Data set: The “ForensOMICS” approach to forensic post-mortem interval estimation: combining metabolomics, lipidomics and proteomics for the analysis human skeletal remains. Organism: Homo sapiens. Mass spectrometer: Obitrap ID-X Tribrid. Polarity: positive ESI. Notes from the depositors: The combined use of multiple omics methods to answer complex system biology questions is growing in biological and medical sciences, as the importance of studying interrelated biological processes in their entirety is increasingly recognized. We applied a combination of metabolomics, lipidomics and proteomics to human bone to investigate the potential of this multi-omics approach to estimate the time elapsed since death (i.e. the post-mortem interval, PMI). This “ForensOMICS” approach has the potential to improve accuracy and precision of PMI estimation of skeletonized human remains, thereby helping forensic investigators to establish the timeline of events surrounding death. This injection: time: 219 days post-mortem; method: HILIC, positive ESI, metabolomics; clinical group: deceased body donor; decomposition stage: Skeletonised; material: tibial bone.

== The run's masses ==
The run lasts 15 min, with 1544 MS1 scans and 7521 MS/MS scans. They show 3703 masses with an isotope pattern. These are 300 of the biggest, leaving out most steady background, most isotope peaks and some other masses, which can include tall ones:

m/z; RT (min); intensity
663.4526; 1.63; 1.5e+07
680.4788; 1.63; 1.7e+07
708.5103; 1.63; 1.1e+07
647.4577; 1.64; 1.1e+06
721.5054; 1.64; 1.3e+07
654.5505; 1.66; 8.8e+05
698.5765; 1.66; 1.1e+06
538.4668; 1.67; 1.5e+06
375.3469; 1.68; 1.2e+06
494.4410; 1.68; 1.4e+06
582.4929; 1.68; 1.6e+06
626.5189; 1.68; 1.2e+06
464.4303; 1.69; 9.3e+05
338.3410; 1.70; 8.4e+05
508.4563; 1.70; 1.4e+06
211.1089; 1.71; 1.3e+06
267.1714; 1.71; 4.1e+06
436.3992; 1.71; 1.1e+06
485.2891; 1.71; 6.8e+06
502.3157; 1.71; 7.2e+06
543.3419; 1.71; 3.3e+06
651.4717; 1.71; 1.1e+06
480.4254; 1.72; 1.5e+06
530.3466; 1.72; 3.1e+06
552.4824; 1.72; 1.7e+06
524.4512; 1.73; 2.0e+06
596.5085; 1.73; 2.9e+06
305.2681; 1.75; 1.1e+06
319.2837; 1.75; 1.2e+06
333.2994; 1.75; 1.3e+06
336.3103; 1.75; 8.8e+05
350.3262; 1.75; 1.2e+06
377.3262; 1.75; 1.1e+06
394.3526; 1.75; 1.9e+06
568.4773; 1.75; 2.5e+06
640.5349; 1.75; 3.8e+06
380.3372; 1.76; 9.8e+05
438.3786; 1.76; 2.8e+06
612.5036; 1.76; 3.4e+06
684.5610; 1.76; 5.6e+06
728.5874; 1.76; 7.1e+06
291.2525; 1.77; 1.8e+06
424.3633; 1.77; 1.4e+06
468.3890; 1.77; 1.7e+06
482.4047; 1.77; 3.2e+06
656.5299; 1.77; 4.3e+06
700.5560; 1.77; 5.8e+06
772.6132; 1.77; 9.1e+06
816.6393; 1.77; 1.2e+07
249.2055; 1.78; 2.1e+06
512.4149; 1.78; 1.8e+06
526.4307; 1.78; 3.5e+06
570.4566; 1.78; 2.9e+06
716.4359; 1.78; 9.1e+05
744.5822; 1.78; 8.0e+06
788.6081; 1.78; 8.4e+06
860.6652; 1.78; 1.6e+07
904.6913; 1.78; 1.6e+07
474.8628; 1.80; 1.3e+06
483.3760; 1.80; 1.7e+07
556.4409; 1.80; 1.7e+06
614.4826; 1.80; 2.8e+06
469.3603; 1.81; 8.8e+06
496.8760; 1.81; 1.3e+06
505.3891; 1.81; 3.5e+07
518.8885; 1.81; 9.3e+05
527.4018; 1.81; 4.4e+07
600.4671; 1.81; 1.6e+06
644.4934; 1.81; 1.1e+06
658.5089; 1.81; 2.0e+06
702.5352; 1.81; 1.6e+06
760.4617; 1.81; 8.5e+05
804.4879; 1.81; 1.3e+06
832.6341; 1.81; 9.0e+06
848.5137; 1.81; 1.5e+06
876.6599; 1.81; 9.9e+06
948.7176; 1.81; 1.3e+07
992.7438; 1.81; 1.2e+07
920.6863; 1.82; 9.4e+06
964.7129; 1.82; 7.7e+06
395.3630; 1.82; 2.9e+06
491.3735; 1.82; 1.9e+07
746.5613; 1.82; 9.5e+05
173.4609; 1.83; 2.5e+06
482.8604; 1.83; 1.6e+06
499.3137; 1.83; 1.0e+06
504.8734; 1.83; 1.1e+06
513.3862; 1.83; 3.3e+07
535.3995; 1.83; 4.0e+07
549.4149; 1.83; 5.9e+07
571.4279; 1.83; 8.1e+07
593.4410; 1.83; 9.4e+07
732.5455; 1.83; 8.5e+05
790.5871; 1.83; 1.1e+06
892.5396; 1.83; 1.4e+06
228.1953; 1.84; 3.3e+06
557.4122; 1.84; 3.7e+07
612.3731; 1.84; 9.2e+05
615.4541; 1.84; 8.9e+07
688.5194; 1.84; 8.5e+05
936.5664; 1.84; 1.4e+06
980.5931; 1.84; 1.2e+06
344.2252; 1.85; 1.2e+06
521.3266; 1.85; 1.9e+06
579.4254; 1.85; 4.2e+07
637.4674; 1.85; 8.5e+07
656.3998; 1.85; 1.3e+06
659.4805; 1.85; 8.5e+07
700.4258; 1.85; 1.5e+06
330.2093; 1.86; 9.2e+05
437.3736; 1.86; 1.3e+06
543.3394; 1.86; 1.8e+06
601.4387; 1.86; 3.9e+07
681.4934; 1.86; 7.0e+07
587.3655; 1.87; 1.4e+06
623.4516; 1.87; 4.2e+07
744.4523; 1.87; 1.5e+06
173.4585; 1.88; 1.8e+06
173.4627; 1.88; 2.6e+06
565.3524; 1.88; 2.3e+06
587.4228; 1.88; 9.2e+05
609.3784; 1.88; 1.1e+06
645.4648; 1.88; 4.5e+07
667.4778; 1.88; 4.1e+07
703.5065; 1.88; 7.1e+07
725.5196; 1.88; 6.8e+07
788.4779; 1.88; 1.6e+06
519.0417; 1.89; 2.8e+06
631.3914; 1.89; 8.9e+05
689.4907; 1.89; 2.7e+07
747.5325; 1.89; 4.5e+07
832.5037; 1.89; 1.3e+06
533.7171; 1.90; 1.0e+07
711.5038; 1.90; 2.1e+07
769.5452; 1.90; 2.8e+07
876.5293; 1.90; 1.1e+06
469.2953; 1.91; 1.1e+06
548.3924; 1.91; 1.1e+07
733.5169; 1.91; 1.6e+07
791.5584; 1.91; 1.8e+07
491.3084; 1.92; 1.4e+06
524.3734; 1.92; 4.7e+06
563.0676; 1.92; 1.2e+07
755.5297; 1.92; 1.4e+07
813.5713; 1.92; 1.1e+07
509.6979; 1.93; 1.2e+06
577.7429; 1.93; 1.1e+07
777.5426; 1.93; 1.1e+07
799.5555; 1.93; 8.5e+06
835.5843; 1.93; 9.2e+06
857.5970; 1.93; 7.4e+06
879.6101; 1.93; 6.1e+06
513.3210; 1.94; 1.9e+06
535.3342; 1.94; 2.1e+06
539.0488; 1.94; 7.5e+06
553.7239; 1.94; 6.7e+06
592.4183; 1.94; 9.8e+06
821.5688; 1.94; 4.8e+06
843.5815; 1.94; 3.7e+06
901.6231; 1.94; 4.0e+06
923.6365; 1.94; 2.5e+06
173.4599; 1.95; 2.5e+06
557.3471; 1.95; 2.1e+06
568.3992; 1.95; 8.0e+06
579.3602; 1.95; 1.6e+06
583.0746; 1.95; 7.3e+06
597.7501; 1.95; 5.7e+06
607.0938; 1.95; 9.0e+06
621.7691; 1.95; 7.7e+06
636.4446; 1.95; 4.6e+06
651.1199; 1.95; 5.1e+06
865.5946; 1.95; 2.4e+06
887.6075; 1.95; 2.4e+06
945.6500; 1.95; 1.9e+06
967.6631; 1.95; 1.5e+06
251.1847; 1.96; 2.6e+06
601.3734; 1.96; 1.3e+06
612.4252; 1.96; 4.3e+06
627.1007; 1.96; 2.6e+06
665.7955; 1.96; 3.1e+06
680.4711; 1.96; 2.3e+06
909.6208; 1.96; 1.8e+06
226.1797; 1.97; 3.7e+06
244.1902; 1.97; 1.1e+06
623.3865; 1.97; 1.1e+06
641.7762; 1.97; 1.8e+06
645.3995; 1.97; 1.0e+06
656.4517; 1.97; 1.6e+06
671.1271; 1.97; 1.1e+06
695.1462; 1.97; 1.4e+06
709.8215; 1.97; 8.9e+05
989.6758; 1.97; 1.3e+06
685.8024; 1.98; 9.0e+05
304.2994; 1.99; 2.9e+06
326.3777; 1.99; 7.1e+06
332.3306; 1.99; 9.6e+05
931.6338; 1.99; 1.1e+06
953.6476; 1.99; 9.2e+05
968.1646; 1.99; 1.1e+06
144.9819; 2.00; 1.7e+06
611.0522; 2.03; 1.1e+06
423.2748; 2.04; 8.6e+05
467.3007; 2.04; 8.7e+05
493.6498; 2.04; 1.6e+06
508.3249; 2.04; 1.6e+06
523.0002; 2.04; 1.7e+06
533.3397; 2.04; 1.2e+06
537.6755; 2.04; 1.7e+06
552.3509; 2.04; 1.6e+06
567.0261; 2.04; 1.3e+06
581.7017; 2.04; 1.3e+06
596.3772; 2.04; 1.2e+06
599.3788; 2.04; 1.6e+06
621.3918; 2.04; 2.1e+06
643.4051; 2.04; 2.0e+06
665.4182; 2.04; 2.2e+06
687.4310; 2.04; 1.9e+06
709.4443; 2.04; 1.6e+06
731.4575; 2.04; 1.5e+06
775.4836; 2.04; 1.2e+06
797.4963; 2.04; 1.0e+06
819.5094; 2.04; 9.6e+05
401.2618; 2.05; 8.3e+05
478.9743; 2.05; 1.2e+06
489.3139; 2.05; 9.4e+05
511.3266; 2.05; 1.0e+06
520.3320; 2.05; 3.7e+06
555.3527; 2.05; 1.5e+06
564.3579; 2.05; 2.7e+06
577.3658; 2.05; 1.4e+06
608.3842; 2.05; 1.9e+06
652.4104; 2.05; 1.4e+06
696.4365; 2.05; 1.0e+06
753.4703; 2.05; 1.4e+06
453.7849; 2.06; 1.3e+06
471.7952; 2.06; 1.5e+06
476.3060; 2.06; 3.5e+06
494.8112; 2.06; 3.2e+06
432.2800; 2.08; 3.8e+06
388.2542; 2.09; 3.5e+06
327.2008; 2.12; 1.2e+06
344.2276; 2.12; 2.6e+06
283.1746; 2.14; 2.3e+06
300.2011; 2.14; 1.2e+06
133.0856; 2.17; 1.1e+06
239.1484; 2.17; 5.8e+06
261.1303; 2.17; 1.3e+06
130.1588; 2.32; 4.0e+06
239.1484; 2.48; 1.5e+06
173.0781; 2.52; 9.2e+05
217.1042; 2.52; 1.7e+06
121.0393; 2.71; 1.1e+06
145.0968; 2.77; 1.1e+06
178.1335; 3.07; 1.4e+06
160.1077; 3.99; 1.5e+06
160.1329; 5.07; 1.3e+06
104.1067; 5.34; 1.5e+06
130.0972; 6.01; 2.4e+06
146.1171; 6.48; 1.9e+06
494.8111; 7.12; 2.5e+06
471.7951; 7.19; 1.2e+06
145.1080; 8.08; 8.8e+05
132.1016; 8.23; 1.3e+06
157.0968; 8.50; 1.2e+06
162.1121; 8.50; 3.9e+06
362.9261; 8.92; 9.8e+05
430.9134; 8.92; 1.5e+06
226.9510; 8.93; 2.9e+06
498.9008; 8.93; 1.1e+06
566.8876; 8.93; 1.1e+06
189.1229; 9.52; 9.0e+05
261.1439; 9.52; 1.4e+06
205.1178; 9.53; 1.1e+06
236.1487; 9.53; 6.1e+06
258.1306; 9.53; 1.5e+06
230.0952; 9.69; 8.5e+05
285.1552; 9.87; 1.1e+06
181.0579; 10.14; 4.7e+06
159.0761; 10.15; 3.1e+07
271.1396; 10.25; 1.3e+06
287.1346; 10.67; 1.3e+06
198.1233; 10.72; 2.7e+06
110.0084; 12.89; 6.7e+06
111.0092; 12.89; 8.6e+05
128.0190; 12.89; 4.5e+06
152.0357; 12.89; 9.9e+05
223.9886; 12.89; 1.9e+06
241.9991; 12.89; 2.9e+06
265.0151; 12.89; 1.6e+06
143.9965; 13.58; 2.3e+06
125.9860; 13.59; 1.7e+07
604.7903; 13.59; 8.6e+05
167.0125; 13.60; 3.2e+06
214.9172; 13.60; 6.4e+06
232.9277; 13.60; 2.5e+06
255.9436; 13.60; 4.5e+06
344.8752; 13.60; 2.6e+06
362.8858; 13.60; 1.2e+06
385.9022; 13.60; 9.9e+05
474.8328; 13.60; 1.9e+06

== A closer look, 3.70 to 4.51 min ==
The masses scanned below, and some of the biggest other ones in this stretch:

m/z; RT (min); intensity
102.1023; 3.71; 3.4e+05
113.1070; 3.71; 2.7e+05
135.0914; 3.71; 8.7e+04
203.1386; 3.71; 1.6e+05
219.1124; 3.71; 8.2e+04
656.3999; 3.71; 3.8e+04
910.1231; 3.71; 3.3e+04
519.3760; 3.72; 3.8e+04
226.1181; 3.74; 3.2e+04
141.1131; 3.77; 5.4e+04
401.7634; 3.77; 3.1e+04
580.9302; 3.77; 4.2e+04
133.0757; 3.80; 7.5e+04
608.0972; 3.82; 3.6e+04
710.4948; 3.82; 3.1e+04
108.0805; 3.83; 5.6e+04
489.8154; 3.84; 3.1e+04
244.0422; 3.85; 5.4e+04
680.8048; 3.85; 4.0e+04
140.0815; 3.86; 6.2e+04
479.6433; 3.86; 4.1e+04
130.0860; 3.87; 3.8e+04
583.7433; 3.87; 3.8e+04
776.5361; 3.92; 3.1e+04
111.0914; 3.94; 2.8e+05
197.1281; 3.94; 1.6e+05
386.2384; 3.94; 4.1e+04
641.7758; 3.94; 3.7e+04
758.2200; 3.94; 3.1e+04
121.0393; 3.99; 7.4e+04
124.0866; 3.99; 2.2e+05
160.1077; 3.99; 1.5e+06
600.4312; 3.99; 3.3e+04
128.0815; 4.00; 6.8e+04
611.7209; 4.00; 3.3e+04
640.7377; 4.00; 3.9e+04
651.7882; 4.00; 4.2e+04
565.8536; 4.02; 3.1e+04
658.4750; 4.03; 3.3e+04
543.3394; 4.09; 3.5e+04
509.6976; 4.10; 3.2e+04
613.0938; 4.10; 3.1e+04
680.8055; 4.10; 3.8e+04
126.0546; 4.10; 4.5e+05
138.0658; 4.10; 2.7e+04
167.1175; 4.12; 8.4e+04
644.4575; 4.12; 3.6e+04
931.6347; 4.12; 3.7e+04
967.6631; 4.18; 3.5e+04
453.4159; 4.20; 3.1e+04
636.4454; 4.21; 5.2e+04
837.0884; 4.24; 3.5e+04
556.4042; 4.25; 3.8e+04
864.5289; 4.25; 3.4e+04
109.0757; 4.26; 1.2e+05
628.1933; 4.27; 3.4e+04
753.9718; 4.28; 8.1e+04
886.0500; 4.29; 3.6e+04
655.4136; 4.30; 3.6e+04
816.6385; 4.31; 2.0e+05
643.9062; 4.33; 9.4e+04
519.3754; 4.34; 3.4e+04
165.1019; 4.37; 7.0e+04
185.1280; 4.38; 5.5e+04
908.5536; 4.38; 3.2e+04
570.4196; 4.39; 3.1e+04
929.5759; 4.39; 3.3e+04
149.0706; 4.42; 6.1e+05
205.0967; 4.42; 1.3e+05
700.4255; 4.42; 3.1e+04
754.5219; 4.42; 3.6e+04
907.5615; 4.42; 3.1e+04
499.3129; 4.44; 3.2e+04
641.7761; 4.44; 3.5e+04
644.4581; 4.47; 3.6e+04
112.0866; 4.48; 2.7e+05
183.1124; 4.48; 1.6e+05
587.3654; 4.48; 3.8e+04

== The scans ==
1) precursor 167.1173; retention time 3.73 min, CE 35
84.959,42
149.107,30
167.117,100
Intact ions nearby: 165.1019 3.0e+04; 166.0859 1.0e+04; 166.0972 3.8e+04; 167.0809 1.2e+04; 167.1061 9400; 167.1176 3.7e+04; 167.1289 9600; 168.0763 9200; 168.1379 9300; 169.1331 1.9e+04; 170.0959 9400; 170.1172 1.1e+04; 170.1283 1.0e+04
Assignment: Ion formula C9H15N2O+; adduct and structure open. A better scan would help confirm this.

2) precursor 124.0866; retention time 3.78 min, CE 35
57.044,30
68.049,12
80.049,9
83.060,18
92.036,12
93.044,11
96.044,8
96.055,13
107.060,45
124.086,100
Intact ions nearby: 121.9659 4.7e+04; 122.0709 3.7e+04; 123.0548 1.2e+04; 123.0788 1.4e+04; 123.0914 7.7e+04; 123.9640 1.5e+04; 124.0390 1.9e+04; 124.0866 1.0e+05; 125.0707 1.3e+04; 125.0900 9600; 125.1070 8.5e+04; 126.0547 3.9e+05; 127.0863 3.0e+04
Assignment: Peaks explained: 107.060 C6H7N2+, 96.055 C4H6N3+, 93.044 C5H5N2+, 83.060 C4H7N2+, 68.049 C4H6N+, 57.044 C2H5N2+. Ion formula C6H10N3+; adduct and structure open. (p = 1.00)

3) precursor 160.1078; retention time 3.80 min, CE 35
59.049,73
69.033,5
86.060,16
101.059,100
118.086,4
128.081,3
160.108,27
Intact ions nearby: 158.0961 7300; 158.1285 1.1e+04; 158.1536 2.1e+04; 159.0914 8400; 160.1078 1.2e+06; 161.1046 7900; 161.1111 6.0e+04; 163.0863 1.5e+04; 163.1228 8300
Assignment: Assigned ions: 118.086 C5H12NO2+, 101.059 C5H9O2+, 86.060 C4H8NO+, 69.033 C4H5O+, 59.049 C3H7O+. Likely formula C6H13N3O2 ([M+H]+, ion C6H14N3O2+). (p = 1.00). Likely class: Carboxylic acids and derivatives.
Candidates for C6H13N3O2 [M+H]+, with the chance of each:
  Guanidinobutyric acid methyl ester, COC(=O)CCCNC(=N)N (0.49)
  other (0.51)

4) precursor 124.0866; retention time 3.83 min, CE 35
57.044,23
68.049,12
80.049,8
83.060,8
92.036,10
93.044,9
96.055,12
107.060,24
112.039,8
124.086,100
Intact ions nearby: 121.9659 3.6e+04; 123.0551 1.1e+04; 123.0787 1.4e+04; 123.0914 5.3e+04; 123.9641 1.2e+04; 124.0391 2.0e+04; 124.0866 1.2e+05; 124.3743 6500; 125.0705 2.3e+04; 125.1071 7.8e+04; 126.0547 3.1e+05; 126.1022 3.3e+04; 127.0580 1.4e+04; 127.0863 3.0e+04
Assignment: Fragment formulas: 107.060 C6H7N2+, 96.055 C4H6N3+, 93.044 C5H5N2+, 80.049 C5H6N+, 68.049 C4H6N+, 57.044 C2H5N2+. Ion formula C6H10N3+; adduct and structure open. (p = 1.00)

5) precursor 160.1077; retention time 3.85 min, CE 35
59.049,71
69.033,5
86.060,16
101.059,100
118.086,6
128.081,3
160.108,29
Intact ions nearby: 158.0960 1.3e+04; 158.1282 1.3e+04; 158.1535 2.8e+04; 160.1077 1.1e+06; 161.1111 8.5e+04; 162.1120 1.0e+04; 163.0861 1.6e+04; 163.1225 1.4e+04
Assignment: Fragment formulas: 118.086 C5H12NO2+, 101.059 C5H9O2+, 86.060 C4H8NO+, 59.049 C3H7O+. Likely formula C6H13N3O2 ([M+H]+, ion C6H14N3O2+). (p = 1.00). Likely class: Carboxylic acids and derivatives.
Candidates for C6H13N3O2 [M+H]+, with the chance of each:
  Guanidinobutyric acid methyl ester, COC(=O)CCCNC(=N)N (0.49)
  other (0.51)

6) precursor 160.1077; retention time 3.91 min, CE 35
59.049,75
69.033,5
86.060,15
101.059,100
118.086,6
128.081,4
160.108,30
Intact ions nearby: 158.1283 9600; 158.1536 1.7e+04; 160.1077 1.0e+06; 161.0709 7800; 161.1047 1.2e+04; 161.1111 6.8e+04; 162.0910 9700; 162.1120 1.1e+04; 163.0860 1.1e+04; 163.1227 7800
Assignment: Likely formula C6H13N3O2 ([M+H]+, ion C6H14N3O2+). (p = 1.00).
Candidates for C6H13N3O2 [M+H]+, with the chance of each:
  Guanidinobutyric acid methyl ester, COC(=O)CCCNC(=N)N (0.49)
  other (0.51)

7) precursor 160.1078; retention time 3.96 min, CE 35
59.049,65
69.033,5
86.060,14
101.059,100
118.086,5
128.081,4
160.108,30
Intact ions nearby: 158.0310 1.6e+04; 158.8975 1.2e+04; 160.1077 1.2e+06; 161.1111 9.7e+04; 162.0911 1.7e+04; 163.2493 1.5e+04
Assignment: Fragment formulas: 101.059 C5H9O2+, 59.049 C3H7O+. Likely formula C6H13N3O2 ([M+H]+, ion C6H14N3O2+). (p = 1.00). Likely class: Carboxylic acids and derivatives.
Candidates for C6H13N3O2 [M+H]+, with the chance of each:
  Guanidinobutyric acid methyl ester, COC(=O)CCCNC(=N)N (0.49)
  other (0.51)

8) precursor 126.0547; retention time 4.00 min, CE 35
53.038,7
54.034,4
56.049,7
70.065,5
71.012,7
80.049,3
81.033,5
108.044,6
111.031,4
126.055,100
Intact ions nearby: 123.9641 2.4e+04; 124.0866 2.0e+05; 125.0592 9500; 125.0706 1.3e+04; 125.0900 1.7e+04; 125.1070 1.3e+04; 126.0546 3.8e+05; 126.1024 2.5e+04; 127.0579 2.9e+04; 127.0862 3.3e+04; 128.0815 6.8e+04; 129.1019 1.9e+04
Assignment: Assigned product ions: 108.044 C6H6NO+, 71.012 C3H3O2+, 56.049 C3H6N+, 53.038 C4H5+. Likely formula C6H7NO2 ([M+H]+, ion C6H8NO2+). (p = 0.98).
Candidates for C6H7NO2 [M+H]+, with the chance of each:
  2-methyl-4H-1,4-oxazepin-5-one, CC1=CNC(=O)C=CO1 (0.06)
  Cc1occc(=O)c1N (in silico) (0.04)
  Cc1c(N)occc1=O (in silico) (0.03)
  other (0.87)

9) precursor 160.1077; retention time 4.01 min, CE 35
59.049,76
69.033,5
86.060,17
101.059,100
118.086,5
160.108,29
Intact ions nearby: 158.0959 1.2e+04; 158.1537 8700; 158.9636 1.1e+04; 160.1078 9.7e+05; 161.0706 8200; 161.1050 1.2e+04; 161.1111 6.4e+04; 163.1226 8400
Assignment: Fragment formulas: 118.086 C5H12NO2+, 101.059 C5H9O2+, 86.060 C4H8NO+, 69.033 C4H5O+, 59.049 C3H7O+. Likely formula C6H13N3O2 ([M+H]+, ion C6H14N3O2+). (p = 1.00).
Candidates for C6H13N3O2 [M+H]+, with the chance of each:
  Guanidinobutyric acid methyl ester, COC(=O)CCCNC(=N)N (0.49)
  other (0.51)

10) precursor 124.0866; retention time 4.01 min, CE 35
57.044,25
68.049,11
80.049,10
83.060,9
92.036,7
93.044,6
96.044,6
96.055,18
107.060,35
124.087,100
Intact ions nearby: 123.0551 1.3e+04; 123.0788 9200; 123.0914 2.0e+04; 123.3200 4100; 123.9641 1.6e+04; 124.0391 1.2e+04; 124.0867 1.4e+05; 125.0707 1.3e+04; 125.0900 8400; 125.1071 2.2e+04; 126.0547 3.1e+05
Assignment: Likely formula C6H9N3 ([M+H]+, ion C6H10N3+). (p = 0.90)

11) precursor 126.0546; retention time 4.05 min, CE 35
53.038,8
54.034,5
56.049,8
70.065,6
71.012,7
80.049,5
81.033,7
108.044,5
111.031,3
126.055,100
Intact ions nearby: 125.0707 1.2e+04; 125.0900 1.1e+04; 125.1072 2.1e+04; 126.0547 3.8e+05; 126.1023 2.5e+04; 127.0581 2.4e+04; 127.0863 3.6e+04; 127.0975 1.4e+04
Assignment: Assigned ions: 81.033 C5H5O+, 80.049 C5H6N+, 71.012 C3H3O2+, 70.065 C4H8N+, 56.049 C3H6N+, 53.038 C4H5+. Likely formula C6H7NO2 ([M+H]+, ion C6H8NO2+). (p = 0.96).
Candidates for C6H7NO2 [M+H]+, with the chance of each:
  2-methyl-4H-1,4-oxazepin-5-one, CC1=CNC(=O)C=CO1 (0.06)
  Cc1occc(=O)c1N (in silico) (0.04)
  Cc1c(N)occc1=O (in silico) (0.03)
  other (0.87)

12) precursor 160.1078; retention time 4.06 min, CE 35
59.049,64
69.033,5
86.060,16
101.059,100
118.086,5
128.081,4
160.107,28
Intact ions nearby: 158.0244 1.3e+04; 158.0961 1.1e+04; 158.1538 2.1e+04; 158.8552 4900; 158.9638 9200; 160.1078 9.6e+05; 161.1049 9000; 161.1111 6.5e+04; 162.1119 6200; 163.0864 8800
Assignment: Assigned product ions: 101.059 C5H9O2+, 86.060 C4H8NO+, 59.049 C3H7O+. Likely formula C6H13N3O2 ([M+H]+, ion C6H14N3O2+). (p = 1.00). Likely class: Carboxylic acids and derivatives.
Candidates for C6H13N3O2 [M+H]+, with the chance of each:
  Guanidinobutyric acid methyl ester, COC(=O)CCCNC(=N)N (0.49)
  other (0.51)

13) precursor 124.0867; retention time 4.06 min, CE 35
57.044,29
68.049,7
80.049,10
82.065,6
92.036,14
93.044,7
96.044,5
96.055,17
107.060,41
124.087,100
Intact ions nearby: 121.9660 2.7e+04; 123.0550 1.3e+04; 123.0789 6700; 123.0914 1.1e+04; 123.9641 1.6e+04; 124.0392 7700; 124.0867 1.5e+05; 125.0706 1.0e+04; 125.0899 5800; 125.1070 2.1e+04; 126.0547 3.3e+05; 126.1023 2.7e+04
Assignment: Assigned ions: 107.060 C6H7N2+, 96.055 C4H6N3+, 93.044 C5H5N2+, 80.049 C5H6N+, 68.049 C4H6N+, 57.044 C2H5N2+. Ion formula C6H10N3+; adduct and structure open. (p = 1.00)

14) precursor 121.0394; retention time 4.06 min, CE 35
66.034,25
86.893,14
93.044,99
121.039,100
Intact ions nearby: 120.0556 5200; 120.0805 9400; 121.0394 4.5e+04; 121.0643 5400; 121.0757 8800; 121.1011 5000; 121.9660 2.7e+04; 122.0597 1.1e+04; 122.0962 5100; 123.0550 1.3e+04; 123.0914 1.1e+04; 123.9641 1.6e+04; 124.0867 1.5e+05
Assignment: Peaks explained: 93.044 C5H5N2+, 66.034 C4H4N+. Likely formula C6H4N2O ([M+H]+, ion C6H5N2O+). (p = 0.91)

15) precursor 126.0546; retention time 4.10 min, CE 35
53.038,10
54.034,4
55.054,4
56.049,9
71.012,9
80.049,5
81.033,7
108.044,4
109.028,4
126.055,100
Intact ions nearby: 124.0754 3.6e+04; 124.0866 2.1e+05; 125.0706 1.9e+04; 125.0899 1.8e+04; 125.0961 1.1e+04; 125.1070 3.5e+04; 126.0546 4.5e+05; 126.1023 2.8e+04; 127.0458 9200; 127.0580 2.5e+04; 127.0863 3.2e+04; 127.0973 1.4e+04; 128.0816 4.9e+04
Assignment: Fragments: 56.049 C3H6N+, 53.038 C4H5+. Likely formula C6H7NO2 ([M+H]+, ion C6H8NO2+). (p = 0.98).
Candidates for C6H7NO2 [M+H]+, with the chance of each:
  2-methyl-4H-1,4-oxazepin-5-one, CC1=CNC(=O)C=CO1 (0.06)
  Cc1occc(=O)c1N (in silico) (0.04)
  Cc1c(N)occc1=O (in silico) (0.03)
  other (0.87)

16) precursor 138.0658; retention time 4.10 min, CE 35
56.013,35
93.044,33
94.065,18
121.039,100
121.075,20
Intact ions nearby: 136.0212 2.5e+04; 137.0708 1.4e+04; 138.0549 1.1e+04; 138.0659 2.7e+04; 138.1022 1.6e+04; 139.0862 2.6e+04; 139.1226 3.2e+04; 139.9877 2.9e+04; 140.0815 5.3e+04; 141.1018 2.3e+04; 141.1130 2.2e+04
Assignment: Assigned product ions: 121.039 C6H5N2O+, 93.044 C5H5N2+, 56.013 C2H2NO+. Ion formula C6H8N3O+; adduct and structure open. (p = 1.00)

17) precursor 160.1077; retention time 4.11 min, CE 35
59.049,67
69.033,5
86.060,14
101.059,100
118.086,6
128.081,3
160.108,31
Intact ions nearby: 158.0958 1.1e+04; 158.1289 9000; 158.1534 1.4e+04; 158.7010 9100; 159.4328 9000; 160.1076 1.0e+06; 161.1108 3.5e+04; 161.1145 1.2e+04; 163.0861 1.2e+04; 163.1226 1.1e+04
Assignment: Fragment formulas: 101.059 C5H9O2+, 59.049 C3H7O+. Likely formula C6H13N3O2 ([M+H]+, ion C6H14N3O2+). (p = 1.00). Likely class: Carboxylic acids and derivatives.
Candidates for C6H13N3O2 [M+H]+, with the chance of each:
  Guanidinobutyric acid methyl ester, COC(=O)CCCNC(=N)N (0.49)
  other (0.51)

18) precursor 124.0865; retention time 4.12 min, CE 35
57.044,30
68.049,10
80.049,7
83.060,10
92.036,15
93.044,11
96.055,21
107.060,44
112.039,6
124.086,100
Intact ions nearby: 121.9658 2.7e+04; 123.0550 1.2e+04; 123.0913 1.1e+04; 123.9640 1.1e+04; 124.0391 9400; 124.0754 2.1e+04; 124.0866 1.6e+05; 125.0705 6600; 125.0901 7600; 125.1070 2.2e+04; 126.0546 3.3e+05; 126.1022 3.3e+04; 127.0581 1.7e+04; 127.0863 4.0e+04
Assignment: Peaks explained: 107.060 C6H7N2+, 96.055 C4H6N3+, 93.044 C5H5N2+, 83.060 C4H7N2+, 68.049 C4H6N+, 57.044 C2H5N2+. Ion formula C6H10N3+; adduct and structure open. (p = 1.00)

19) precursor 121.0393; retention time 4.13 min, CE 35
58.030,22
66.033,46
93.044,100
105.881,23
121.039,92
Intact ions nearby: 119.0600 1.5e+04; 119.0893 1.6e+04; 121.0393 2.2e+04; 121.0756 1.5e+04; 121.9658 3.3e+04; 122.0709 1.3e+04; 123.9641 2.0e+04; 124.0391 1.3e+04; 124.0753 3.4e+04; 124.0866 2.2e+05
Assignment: Likely formula C6H4N2O ([M+H]+, ion C6H5N2O+). (p = 0.91)

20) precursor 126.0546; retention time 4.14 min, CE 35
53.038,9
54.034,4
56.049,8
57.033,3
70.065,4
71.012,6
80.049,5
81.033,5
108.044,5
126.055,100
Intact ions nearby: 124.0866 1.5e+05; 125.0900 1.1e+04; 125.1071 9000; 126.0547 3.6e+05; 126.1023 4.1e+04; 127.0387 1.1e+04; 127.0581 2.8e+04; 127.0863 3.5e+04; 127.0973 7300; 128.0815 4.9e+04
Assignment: Ion formula C6H8NO2+; adduct and structure open. (p = 1.00)

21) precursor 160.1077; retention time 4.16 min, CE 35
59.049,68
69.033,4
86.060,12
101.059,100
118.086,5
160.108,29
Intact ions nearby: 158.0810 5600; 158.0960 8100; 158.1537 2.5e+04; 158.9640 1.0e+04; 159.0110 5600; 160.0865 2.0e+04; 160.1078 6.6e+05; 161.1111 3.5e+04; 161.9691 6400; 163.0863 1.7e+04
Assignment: Assigned ions: 118.086 C5H12NO2+, 101.059 C5H9O2+, 86.060 C4H8NO+, 69.033 C4H5O+, 59.049 C3H7O+. Likely formula C6H13N3O2 ([M+H]+, ion C6H14N3O2+). (p = 1.00). Likely class: Carboxylic acids and derivatives.
Candidates for C6H13N3O2 [M+H]+, with the chance of each:
  Guanidinobutyric acid methyl ester, COC(=O)CCCNC(=N)N (0.49)
  other (0.51)

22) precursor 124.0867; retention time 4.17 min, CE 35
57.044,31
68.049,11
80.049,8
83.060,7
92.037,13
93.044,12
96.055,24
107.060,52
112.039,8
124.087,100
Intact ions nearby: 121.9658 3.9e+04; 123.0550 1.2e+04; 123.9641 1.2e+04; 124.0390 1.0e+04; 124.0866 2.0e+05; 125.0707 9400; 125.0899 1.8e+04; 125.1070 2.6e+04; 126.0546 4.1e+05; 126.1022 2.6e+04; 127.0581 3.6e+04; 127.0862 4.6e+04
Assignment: Peaks explained: 107.060 C6H7N2+, 96.055 C4H6N3+, 93.044 C5H5N2+, 57.044 C2H5N2+. Ion formula C6H10N3+; adduct and structure open. (p = 1.00)

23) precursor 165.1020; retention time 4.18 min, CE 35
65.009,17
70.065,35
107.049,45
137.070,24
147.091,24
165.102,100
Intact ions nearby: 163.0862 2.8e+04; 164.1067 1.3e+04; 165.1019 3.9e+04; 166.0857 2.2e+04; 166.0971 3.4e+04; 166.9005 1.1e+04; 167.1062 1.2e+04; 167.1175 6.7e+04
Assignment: Fragments: 107.049 C7H7O+, 70.065 C4H8N+. Likely formula C9H12N2O ([M+H]+, ion C9H13N2O+). (p = 0.79).
Candidates for C9H12N2O [M+H]+, with the chance of each:
  2-hydroxy-N'-methyl-2-phenylethanimidamide, CN=C(N)C(O)c1ccccc1 (0.07)
  (3-methyl-1,8a-dihydroimidazo[1,2-a]pyridin-2-yl)methanol, CC1=C(CO)NC2C=CC=CN12 (0.04)
  other (0.89)

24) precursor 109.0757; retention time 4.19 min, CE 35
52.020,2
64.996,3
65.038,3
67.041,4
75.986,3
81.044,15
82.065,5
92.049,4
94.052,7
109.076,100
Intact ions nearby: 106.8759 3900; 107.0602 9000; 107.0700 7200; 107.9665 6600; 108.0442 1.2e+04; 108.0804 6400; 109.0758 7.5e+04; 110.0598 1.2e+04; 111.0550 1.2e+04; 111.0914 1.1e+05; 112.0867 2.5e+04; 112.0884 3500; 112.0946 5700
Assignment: Fragments: 92.049 C6H6N+, 82.065 C5H8N+, 81.044 C4H5N2+, 65.038 C5H5+. Ion formula C6H9N2+; adduct and structure open. (p = 1.00)

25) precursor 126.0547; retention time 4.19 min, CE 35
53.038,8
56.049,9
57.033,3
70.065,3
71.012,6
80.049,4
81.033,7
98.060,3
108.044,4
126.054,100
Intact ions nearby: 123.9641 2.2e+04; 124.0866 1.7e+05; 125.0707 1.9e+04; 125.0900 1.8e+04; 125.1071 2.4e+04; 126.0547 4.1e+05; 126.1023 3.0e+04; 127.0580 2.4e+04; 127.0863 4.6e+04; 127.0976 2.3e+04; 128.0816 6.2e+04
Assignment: Assigned ions: 81.033 C5H5O+, 56.049 C3H6N+, 53.038 C4H5+. Ion formula C6H8NO2+; adduct and structure open. (p = 1.00)

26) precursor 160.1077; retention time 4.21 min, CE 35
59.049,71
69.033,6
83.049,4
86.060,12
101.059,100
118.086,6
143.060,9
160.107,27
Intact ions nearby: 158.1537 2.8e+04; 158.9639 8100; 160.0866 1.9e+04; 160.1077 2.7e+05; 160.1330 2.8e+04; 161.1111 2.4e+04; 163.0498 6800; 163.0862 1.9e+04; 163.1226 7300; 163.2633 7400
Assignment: Peaks explained: 101.059 C5H9O2+, 59.049 C3H7O+. Likely formula C6H13N3O2 ([M+H]+, ion C6H14N3O2+). (p = 1.00). Likely class: Carboxylic acids and derivatives.
Candidates for C6H13N3O2 [M+H]+, with the chance of each:
  Guanidinobutyric acid methyl ester, COC(=O)CCCNC(=N)N (0.49)
  other (0.51)

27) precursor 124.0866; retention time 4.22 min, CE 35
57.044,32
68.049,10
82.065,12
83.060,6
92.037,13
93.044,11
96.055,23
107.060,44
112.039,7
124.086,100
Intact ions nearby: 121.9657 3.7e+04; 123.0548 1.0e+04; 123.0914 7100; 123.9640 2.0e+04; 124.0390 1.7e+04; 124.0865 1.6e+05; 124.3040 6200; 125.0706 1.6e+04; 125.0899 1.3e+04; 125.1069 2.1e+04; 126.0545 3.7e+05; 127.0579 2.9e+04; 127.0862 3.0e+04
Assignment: Peaks explained: 107.060 C6H7N2+, 96.055 C4H6N3+, 82.065 C5H8N+, 57.044 C2H5N2+. Ion formula C6H10N3+; adduct and structure open. (p = 1.00)

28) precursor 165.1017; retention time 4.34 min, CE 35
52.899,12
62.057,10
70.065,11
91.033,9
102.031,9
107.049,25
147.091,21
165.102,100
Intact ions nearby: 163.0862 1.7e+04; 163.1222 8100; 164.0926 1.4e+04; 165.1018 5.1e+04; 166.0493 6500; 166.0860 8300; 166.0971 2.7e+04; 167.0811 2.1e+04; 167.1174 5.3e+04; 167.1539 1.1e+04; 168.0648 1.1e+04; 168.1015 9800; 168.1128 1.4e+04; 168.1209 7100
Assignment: Assigned product ions: 147.091 C9H11N2+, 107.049 C7H7O+, 70.065 C4H8N+. Ion formula C9H13N2O+; adduct and structure open. (p = 0.93).
Candidates for C9H12N2O [M+H]+, with the chance of each:
  2-hydroxy-N'-methyl-2-phenylethanimidamide, CN=C(N)C(O)c1ccccc1 (0.08)
  3-hydroxy-3-phenylpropanimidamide, N=C(N)CC(O)c1ccccc1 (0.05)
  other (0.87)

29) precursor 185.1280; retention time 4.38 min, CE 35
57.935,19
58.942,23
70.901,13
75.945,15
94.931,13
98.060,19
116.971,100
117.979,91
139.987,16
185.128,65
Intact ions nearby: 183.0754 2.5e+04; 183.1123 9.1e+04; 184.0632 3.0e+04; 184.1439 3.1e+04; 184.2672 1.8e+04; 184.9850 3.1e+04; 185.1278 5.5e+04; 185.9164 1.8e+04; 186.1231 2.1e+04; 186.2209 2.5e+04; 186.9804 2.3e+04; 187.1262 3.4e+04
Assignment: Best ion formula, uncertain: C9H17N2O2+. This ion alone may not settle the call. Much of the strong signal is not assigned to this ion.

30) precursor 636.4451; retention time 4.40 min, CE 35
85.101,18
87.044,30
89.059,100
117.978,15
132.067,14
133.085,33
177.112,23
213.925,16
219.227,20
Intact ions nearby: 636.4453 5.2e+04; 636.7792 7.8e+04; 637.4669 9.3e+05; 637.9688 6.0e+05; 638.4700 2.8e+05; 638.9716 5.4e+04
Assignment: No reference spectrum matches. Formula candidates: C36H62NO8+ 0.49. The spectrum may be mixed.

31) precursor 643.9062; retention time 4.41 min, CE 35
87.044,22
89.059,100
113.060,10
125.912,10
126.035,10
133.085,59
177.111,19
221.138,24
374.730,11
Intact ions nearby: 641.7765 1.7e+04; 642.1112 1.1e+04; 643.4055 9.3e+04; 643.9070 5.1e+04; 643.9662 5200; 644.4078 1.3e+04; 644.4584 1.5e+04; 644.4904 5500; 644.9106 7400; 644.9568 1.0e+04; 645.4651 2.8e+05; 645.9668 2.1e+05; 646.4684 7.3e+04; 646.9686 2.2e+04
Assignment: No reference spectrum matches. No formula scored well. The spectrum may be mixed.

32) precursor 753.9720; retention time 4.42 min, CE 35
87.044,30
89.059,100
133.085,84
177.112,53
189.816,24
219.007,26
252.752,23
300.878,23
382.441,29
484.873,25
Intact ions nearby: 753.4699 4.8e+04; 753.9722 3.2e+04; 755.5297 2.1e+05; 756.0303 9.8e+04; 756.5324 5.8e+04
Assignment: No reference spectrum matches. No formula scored well. The spectrum may be mixed.

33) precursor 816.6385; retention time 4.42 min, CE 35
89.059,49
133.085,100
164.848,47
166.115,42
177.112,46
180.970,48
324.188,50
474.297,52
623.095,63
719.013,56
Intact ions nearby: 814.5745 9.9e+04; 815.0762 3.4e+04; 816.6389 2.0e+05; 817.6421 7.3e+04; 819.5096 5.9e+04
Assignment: Fragment formulas: 177.112 C8H17O4+, 133.085 C6H13O3+, 89.059 C4H9O2+. Best ion formula, uncertain: C42H90NO13+. Much of the strong signal is not assigned to this ion.

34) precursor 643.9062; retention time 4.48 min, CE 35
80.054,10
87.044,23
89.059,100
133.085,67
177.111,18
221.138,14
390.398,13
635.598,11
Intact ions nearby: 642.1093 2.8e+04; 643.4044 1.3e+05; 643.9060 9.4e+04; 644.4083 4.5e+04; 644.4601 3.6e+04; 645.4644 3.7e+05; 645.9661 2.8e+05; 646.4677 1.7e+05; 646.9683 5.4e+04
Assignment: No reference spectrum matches. No formula scored well. The spectrum may be mixed.

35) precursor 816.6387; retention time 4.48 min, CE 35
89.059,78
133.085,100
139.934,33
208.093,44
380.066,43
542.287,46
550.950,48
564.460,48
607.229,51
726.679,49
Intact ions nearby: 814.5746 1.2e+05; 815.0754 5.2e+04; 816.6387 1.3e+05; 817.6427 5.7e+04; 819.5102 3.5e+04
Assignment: Assigned ions: 133.085 C6H13O3+, 89.059 C4H9O2+. Best ion formula, uncertain: C42H90NO13+.

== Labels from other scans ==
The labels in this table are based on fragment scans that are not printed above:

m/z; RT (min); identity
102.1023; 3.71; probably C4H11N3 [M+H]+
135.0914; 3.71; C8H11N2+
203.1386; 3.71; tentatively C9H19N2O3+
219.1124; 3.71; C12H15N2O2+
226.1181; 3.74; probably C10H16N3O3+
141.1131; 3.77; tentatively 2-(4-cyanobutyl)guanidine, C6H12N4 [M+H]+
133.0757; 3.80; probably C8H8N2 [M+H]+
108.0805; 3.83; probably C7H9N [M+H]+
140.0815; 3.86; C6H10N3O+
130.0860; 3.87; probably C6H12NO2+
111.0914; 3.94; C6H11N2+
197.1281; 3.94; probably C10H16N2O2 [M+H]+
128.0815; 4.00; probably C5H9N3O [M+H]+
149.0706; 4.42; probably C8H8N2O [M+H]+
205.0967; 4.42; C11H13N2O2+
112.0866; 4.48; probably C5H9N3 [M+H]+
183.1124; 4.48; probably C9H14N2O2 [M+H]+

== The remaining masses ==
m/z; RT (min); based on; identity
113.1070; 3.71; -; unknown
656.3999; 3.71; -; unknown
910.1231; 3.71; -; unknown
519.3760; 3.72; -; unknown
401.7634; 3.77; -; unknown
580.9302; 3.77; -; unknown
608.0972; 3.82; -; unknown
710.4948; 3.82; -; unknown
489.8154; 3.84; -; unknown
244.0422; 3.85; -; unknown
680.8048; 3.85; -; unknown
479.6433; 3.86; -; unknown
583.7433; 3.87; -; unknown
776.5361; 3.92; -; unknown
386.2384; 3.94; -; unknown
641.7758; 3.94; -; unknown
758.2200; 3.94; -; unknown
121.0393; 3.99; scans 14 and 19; probably C6H4N2O [M+H]+
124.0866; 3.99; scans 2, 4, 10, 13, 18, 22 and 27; probably C6H9N3 [M+H]+
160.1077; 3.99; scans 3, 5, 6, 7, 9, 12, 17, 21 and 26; probably C6H13N3O2 [M+H]+
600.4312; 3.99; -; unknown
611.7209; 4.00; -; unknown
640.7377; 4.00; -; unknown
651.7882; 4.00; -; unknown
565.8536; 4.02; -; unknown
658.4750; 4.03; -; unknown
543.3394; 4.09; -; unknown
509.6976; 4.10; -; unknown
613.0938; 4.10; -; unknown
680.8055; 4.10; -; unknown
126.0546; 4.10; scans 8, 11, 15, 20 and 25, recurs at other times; probably C6H7NO2 [M+H]+ (perhaps background, or a peak's tail)
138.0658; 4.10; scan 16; C6H8N3O+
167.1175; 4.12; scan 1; probably C9H15N2O+
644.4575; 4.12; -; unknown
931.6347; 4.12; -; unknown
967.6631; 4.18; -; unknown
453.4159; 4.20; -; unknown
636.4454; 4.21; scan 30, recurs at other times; unknown (perhaps background, or a peak's tail)
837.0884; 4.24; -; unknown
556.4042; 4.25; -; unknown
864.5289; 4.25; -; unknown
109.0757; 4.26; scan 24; C6H9N2+
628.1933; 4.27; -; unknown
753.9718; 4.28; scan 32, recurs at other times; unknown (perhaps background, or a peak's tail)
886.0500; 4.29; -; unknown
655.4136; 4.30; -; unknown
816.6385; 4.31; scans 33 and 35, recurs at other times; tentatively C42H90NO13+ (the spectrum may be mixed) (perhaps background, or a peak's tail)
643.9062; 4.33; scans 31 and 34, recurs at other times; unknown (perhaps background, or a peak's tail)
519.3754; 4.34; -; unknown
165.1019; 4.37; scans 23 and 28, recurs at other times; probably C9H12N2O [M+H]+ (perhaps background, or a peak's tail)
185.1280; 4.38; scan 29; tentatively C9H17N2O2+ (the spectrum may be mixed)
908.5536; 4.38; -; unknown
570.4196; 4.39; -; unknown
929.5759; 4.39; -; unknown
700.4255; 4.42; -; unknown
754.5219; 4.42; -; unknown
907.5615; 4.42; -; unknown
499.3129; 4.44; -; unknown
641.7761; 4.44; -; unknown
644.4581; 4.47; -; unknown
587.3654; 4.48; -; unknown